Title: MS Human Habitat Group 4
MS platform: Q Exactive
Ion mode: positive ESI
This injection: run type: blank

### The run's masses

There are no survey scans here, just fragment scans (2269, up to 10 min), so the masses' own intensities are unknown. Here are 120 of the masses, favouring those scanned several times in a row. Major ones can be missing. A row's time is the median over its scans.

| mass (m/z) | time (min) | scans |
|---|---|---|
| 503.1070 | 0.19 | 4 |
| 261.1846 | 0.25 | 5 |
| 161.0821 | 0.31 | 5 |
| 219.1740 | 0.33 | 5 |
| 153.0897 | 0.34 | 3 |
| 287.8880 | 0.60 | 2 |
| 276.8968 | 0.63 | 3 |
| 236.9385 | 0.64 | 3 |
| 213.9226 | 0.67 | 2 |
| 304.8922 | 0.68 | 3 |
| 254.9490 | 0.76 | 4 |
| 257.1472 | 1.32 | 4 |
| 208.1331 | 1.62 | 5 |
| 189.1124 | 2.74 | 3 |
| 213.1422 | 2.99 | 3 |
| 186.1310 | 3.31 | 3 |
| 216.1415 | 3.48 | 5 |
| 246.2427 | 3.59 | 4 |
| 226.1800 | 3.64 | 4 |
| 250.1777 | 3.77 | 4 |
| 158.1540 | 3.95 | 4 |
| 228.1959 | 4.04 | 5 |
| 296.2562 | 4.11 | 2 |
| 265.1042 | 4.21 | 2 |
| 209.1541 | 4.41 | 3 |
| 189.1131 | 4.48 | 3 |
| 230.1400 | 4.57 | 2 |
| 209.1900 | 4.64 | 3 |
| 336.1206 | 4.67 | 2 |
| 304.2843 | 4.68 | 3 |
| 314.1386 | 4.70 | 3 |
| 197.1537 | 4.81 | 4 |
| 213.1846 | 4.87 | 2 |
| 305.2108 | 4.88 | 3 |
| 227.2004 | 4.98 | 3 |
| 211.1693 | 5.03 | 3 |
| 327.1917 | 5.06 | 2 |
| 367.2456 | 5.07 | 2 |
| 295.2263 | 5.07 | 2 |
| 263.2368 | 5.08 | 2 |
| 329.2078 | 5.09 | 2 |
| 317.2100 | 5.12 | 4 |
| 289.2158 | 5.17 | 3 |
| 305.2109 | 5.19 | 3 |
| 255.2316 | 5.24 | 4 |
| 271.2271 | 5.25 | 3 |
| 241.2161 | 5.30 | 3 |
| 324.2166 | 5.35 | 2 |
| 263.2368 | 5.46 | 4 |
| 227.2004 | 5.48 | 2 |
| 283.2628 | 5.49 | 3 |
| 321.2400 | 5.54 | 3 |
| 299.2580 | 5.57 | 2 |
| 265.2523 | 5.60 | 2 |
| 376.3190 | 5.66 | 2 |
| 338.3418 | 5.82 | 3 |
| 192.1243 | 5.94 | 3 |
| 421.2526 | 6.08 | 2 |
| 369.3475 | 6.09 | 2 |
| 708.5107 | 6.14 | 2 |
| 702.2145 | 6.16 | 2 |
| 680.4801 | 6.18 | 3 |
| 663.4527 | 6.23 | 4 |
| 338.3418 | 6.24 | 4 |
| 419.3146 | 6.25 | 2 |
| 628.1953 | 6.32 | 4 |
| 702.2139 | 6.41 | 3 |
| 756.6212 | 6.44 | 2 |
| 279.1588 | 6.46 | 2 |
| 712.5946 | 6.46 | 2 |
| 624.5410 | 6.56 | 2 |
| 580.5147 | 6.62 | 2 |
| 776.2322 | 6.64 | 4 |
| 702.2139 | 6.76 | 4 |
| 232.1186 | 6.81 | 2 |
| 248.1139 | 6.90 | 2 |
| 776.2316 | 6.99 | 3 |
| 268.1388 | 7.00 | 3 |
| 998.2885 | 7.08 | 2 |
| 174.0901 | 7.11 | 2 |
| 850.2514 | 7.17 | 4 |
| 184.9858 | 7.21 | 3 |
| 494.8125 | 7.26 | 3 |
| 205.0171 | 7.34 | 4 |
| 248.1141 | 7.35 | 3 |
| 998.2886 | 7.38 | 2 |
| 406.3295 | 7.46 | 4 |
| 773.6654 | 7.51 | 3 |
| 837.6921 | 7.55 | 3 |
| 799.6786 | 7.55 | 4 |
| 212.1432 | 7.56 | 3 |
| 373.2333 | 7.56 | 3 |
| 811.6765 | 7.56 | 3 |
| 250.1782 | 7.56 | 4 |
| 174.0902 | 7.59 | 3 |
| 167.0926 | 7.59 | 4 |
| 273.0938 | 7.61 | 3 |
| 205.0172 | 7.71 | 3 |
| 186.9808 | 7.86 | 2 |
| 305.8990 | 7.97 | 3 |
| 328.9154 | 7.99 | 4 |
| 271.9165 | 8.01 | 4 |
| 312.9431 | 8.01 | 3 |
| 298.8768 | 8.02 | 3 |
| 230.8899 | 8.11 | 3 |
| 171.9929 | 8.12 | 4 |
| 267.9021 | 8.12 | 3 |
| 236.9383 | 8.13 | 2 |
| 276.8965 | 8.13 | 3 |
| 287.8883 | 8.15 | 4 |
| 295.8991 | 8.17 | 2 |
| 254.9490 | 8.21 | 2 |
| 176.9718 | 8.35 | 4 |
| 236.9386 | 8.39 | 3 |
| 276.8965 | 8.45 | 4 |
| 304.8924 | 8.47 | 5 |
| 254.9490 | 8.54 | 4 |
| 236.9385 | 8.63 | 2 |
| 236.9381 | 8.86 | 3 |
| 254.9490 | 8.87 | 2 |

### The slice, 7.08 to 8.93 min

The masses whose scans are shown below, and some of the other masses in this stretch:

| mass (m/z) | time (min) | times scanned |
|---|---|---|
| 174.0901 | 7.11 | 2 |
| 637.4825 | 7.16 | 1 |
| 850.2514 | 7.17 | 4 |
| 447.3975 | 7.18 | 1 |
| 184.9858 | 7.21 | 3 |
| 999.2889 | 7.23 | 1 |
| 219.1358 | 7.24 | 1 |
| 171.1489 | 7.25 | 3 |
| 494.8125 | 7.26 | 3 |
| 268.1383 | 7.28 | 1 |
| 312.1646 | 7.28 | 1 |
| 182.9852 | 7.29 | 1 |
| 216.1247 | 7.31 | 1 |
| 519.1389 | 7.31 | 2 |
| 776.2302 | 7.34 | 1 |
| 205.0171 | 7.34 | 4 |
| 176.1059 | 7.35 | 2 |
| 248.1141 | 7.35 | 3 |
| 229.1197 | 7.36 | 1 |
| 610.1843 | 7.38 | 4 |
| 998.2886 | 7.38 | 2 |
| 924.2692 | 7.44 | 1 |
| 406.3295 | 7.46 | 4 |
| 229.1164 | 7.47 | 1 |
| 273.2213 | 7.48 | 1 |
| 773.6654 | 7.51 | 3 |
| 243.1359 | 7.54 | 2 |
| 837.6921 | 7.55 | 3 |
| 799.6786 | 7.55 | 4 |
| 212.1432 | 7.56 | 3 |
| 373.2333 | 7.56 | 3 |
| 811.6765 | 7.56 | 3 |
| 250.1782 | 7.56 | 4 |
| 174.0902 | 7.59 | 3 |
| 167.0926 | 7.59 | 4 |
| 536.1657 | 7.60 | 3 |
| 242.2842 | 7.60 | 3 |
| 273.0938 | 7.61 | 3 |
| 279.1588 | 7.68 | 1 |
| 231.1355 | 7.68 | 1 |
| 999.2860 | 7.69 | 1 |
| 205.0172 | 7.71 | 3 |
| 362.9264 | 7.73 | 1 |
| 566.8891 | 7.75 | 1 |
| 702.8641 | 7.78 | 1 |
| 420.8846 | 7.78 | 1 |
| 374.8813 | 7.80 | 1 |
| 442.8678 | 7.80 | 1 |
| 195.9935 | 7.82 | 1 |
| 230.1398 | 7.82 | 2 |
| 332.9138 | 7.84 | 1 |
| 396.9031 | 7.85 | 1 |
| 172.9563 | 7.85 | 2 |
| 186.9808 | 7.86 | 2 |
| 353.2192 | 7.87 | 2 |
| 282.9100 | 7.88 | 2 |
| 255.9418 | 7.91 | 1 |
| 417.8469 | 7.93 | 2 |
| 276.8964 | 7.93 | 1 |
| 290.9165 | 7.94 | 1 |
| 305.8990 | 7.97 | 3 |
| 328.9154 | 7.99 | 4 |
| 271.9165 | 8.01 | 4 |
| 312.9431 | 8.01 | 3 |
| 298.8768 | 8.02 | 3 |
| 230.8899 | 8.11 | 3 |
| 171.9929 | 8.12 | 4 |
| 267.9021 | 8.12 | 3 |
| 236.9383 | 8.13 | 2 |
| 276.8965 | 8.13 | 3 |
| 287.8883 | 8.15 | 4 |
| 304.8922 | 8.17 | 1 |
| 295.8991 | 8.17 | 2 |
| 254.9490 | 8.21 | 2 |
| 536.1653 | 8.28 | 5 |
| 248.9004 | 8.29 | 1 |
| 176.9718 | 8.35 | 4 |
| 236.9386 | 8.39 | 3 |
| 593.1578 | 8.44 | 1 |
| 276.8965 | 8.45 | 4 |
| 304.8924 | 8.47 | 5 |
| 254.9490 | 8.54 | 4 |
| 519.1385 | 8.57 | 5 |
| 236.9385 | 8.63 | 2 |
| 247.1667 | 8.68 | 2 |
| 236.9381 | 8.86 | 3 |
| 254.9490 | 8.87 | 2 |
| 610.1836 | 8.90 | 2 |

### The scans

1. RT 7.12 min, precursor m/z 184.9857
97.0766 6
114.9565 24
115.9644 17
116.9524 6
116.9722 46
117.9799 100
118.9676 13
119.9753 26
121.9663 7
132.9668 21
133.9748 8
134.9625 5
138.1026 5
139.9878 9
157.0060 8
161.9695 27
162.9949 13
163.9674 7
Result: Likely inorganic or metal-containing ion.

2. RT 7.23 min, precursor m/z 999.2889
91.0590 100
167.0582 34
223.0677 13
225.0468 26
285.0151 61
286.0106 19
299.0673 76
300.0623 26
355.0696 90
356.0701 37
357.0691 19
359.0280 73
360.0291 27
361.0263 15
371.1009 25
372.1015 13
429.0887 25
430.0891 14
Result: Likely siloxane background ion.

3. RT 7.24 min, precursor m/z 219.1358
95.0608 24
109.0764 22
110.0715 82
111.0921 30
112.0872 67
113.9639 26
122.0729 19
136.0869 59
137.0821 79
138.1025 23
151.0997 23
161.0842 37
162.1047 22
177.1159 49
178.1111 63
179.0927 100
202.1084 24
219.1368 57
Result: Ion formula probably C10H15N6+. This ion alone may not settle the call.
Fragment ions: m/z 219.1368 C10H15N6+ precursor; m/z 202.1084 C10H12N5+ (loss of NH3); m/z 138.1025 C7H12N3+ (loss of C3H3N3); m/z 137.0821 C6H9N4+ (loss of C4H6N2); m/z 136.0869 C7H10N3+ (loss of C3H5N3); m/z 112.0872 C5H10N3+; m/z 111.0921 C6H11N2+; m/z 110.0715 C5H8N3+; m/z 109.0764 C6H9N2+; m/z 95.0608 C5H7N2+

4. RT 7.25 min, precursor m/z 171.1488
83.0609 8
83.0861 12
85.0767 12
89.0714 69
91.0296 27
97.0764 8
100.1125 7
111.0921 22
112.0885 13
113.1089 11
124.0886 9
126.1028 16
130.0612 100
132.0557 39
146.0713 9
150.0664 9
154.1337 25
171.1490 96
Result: Ion formula probably C9H19N2O+. This spectrum alone may not be enough to confirm it.

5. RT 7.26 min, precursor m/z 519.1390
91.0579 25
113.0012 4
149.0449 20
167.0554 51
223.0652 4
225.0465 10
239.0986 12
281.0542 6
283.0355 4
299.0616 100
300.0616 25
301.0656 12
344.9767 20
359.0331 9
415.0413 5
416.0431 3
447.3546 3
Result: Likely siloxane background ion.

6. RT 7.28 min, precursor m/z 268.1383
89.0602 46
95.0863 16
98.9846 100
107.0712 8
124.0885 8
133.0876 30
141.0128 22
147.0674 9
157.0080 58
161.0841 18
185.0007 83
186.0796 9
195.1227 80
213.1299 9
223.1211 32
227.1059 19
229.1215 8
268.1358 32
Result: Small ions: 95.0863 C7H11+, 89.0602 C4H9O2+.

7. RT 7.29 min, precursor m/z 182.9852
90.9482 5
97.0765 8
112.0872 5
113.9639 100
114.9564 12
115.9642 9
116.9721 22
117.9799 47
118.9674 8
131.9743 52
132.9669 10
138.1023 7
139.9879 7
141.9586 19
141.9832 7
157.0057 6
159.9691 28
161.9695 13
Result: Likely inorganic or metal-containing ion.

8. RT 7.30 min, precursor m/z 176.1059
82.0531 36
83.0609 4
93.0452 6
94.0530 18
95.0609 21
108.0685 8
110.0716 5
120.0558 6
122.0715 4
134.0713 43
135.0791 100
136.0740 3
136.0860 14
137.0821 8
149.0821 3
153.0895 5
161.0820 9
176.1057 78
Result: Small ions: 134.0713 C7H8N3+, 120.0558 C6H6N3+, 110.0716 C5H8N3+.

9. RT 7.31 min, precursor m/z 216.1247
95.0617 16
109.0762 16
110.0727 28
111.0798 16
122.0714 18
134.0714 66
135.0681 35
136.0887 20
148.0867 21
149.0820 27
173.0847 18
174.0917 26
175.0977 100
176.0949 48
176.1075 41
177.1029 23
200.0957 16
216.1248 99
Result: Ion formula probably C11H14N5+. This spectrum alone may not be enough to confirm it.

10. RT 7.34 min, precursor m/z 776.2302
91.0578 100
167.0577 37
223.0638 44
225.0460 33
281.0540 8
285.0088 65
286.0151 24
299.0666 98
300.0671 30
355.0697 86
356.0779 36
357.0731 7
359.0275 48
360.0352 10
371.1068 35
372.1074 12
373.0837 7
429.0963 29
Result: Likely siloxane background ion.

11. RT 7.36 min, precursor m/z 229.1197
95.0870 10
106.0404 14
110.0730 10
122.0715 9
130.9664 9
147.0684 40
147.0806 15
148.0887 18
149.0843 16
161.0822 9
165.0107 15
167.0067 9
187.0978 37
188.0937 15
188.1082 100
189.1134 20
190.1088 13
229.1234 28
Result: Ion formula probably C11H13N6+. This spectrum alone may not be enough to confirm it. Some main peaks are unassigned, so the spectrum may be mixed.

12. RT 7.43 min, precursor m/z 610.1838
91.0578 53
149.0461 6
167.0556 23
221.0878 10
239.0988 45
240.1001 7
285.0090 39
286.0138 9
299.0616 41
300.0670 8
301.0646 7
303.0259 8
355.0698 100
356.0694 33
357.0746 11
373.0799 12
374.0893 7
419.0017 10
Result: Likely siloxane background ion.

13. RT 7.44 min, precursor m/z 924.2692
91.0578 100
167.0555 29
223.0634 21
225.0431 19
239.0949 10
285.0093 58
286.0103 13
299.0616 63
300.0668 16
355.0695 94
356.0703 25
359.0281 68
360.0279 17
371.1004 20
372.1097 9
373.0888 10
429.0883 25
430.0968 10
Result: Likely siloxane background ion.

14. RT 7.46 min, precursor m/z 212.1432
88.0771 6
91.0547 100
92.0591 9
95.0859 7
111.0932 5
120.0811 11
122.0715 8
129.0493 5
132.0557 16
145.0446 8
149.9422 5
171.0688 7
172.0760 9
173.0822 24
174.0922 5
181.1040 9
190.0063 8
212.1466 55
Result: Tentative formulas, best first: C15H18N+, score 0.16. Small ions: 120.0811 C8H10N+, 95.0859 C7H11+, 91.0547 C7H7+.

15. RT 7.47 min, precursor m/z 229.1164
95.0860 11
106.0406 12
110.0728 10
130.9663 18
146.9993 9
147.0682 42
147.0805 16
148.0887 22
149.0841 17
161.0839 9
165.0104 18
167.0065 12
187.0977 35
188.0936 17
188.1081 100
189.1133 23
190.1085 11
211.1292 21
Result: Small ions: 106.0406 C5H4N3+.

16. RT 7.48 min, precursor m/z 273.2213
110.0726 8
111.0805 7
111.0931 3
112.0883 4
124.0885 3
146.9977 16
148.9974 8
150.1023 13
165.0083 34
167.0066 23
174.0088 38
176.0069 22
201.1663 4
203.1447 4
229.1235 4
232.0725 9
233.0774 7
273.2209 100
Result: Ion formula probably C19H29O+. This spectrum alone may not be enough to confirm it.

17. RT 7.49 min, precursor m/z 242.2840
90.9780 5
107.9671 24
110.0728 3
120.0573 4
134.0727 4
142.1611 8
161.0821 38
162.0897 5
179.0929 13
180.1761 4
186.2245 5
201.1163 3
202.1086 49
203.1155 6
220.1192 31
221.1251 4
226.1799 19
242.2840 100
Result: Ion formula probably C16H36N+. Some main peaks are unassigned, so the spectrum may be mixed.

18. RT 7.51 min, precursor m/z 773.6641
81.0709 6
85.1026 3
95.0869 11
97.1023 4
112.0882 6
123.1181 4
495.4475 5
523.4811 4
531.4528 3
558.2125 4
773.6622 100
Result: The ion is C47H90NaO6+.

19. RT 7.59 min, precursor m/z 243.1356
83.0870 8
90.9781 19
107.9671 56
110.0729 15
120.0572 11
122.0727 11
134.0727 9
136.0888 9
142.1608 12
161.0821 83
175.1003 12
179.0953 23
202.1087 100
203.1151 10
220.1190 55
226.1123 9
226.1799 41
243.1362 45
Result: The ion is C12H15N6+. This ion alone may not settle the call.

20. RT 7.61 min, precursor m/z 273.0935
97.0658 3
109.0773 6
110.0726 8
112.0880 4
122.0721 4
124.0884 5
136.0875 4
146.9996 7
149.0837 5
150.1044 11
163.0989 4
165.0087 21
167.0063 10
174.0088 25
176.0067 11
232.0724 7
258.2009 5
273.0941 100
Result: Not annotated.

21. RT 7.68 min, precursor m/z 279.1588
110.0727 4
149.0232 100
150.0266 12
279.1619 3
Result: Ion C16H23O4+, likely [M+H]+ of C16H22O4; structure open. Class: Benzene and substituted derivatives.
Fragment ions: m/z 279.1619 C16H23O4+ precursor; m/z 149.0232 C8H5O3+

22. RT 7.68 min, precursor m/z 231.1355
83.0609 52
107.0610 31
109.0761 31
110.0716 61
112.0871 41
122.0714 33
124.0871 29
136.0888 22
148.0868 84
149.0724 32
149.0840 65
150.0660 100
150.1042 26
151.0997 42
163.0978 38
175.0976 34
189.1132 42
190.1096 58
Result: Small ions: 124.0871 C6H10N3+, 122.0714 C6H8N3+, 112.0871 C5H10N3+, 110.0716 C5H8N3+, 109.0761 C6H9N2+, 83.0609 C4H7N2+.

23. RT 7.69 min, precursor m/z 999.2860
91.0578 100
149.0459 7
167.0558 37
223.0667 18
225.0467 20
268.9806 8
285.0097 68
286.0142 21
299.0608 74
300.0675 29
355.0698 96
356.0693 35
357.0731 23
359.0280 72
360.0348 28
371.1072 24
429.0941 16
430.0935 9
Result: Likely siloxane background ion.

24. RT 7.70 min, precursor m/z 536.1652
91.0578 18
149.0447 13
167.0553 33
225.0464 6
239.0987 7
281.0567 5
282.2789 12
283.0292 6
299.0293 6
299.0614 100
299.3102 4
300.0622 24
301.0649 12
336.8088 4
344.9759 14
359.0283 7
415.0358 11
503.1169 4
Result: Likely siloxane background ion.

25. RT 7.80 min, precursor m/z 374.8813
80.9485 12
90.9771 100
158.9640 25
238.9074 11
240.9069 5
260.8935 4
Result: Likely inorganic or metal-containing ion.

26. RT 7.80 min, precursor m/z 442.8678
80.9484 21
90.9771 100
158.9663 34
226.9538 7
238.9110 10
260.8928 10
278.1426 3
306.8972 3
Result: Likely inorganic or metal-containing ion.

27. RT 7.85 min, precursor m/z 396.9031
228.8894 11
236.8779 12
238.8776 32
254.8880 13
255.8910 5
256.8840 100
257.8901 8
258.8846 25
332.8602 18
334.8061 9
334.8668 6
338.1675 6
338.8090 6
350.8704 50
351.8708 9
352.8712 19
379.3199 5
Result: Likely inorganic or metal-containing ion.

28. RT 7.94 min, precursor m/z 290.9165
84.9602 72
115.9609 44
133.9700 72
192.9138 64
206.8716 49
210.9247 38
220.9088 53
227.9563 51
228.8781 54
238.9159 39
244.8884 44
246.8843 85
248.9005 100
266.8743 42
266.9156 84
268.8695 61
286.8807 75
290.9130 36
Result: Likely inorganic or metal-containing ion.

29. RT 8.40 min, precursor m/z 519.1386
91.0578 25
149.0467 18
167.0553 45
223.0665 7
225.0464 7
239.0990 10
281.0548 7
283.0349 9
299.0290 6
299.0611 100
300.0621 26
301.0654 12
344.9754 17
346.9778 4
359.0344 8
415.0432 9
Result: Likely siloxane background ion.

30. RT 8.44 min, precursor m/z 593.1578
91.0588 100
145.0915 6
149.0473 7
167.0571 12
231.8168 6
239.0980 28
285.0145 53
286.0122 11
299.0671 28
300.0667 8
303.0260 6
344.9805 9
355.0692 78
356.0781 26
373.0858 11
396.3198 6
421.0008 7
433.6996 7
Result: Likely siloxane background ion.

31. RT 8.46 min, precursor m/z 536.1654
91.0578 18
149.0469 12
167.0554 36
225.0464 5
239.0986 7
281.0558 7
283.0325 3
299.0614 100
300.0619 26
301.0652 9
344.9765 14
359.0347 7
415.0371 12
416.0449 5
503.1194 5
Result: Likely siloxane background ion.

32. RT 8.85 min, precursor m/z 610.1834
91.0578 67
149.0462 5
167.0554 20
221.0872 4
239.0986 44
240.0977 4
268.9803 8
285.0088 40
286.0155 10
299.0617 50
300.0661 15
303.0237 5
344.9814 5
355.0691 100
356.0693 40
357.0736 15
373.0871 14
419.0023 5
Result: Likely siloxane background ion.

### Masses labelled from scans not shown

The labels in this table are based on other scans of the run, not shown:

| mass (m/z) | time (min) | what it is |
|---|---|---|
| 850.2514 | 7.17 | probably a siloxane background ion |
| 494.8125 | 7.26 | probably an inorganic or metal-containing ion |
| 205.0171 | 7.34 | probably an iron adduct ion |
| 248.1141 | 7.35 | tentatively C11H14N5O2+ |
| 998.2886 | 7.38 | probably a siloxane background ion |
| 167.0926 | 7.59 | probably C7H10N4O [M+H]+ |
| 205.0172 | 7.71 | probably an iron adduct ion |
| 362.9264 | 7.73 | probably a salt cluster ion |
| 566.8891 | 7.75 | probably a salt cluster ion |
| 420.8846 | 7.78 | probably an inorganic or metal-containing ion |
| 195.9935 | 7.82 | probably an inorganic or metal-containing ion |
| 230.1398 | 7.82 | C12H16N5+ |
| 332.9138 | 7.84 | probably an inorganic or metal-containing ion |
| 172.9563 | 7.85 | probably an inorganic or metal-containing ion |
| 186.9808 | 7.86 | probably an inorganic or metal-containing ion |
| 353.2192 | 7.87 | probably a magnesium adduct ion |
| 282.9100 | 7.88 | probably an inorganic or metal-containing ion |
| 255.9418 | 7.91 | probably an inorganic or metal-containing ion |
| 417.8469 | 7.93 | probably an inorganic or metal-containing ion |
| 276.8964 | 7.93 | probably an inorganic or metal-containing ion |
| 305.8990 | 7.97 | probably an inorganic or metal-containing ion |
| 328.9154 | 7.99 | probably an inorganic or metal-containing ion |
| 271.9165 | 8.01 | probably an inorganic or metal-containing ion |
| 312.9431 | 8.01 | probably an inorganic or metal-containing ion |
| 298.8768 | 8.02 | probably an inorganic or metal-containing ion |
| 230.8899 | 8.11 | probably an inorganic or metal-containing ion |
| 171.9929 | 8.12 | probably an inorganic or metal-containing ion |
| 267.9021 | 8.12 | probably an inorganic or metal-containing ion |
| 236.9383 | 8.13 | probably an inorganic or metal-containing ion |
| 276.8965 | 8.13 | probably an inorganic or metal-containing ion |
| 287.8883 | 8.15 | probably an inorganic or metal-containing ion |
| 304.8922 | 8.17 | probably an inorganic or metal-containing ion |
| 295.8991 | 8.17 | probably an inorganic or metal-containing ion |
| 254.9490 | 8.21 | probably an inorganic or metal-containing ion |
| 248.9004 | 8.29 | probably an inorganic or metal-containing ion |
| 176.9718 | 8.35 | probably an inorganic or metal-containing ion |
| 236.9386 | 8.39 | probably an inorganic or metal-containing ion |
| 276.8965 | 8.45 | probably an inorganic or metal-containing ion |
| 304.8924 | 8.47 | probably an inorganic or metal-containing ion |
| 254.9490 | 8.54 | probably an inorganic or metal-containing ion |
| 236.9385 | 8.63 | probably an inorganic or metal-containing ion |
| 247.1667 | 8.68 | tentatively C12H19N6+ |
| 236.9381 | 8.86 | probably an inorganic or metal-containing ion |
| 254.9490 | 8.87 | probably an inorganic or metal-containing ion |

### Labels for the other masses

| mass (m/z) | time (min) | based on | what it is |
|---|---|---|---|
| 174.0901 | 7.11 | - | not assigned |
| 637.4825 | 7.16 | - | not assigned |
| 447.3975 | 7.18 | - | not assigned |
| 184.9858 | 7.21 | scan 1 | probably an inorganic or metal-containing ion |
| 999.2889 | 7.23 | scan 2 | probably a siloxane background ion |
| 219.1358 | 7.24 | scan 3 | tentatively C10H15N6+ |
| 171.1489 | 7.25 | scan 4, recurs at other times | tentatively C9H19N2O+ (perhaps background, or a peak's tail) |
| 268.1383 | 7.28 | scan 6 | not assigned |
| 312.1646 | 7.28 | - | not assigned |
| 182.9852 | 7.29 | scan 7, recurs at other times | probably an inorganic or metal-containing ion (perhaps background, or a peak's tail) |
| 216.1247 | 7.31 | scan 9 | tentatively C11H14N5+ |
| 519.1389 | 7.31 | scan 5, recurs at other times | probably a siloxane background ion (perhaps background, or a peak's tail) |
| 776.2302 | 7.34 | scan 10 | probably a siloxane background ion |
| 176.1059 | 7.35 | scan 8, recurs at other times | not assigned (perhaps background, or a peak's tail) |
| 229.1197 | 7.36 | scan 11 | tentatively C11H13N6+ (the spectrum may be mixed) |
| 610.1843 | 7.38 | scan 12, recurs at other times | probably a siloxane background ion (perhaps background, or a peak's tail) |
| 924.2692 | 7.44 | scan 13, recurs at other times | probably a siloxane background ion (perhaps background, or a peak's tail) |
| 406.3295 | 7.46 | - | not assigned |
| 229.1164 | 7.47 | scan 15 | not assigned |
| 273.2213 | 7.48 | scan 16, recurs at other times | tentatively C19H29O+ (perhaps background, or a peak's tail) |
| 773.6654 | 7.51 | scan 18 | probably C47H90NaO6+ |
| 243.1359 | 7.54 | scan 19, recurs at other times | probably C12H15N6+ (perhaps background, or a peak's tail) |
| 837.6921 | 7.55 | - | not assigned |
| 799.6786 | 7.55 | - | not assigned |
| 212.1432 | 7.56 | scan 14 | not assigned |
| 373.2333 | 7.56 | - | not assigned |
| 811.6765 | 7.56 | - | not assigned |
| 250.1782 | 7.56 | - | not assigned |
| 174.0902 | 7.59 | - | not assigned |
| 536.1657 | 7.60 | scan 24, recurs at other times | probably a siloxane background ion (perhaps background, or a peak's tail) |
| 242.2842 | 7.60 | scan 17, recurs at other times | tentatively C16H36N+ (the spectrum may be mixed) (perhaps background, or a peak's tail) |
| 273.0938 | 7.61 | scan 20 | not assigned |
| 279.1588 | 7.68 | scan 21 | probably C16H22O4 [M+H]+ |
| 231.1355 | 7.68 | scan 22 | not assigned |
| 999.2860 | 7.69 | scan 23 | probably a siloxane background ion |
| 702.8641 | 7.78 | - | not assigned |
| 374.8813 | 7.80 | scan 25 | probably an inorganic or metal-containing ion |
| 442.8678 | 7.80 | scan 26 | probably an inorganic or metal-containing ion |
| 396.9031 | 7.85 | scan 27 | probably an inorganic or metal-containing ion |
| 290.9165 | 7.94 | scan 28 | probably an inorganic or metal-containing ion |
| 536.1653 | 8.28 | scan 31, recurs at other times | probably a siloxane background ion (perhaps background, or a peak's tail) |
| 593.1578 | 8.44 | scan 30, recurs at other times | probably a siloxane background ion (perhaps background, or a peak's tail) |
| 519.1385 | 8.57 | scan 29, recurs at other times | probably a siloxane background ion (perhaps background, or a peak's tail) |
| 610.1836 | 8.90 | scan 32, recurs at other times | probably a siloxane background ion (perhaps background, or a peak's tail) |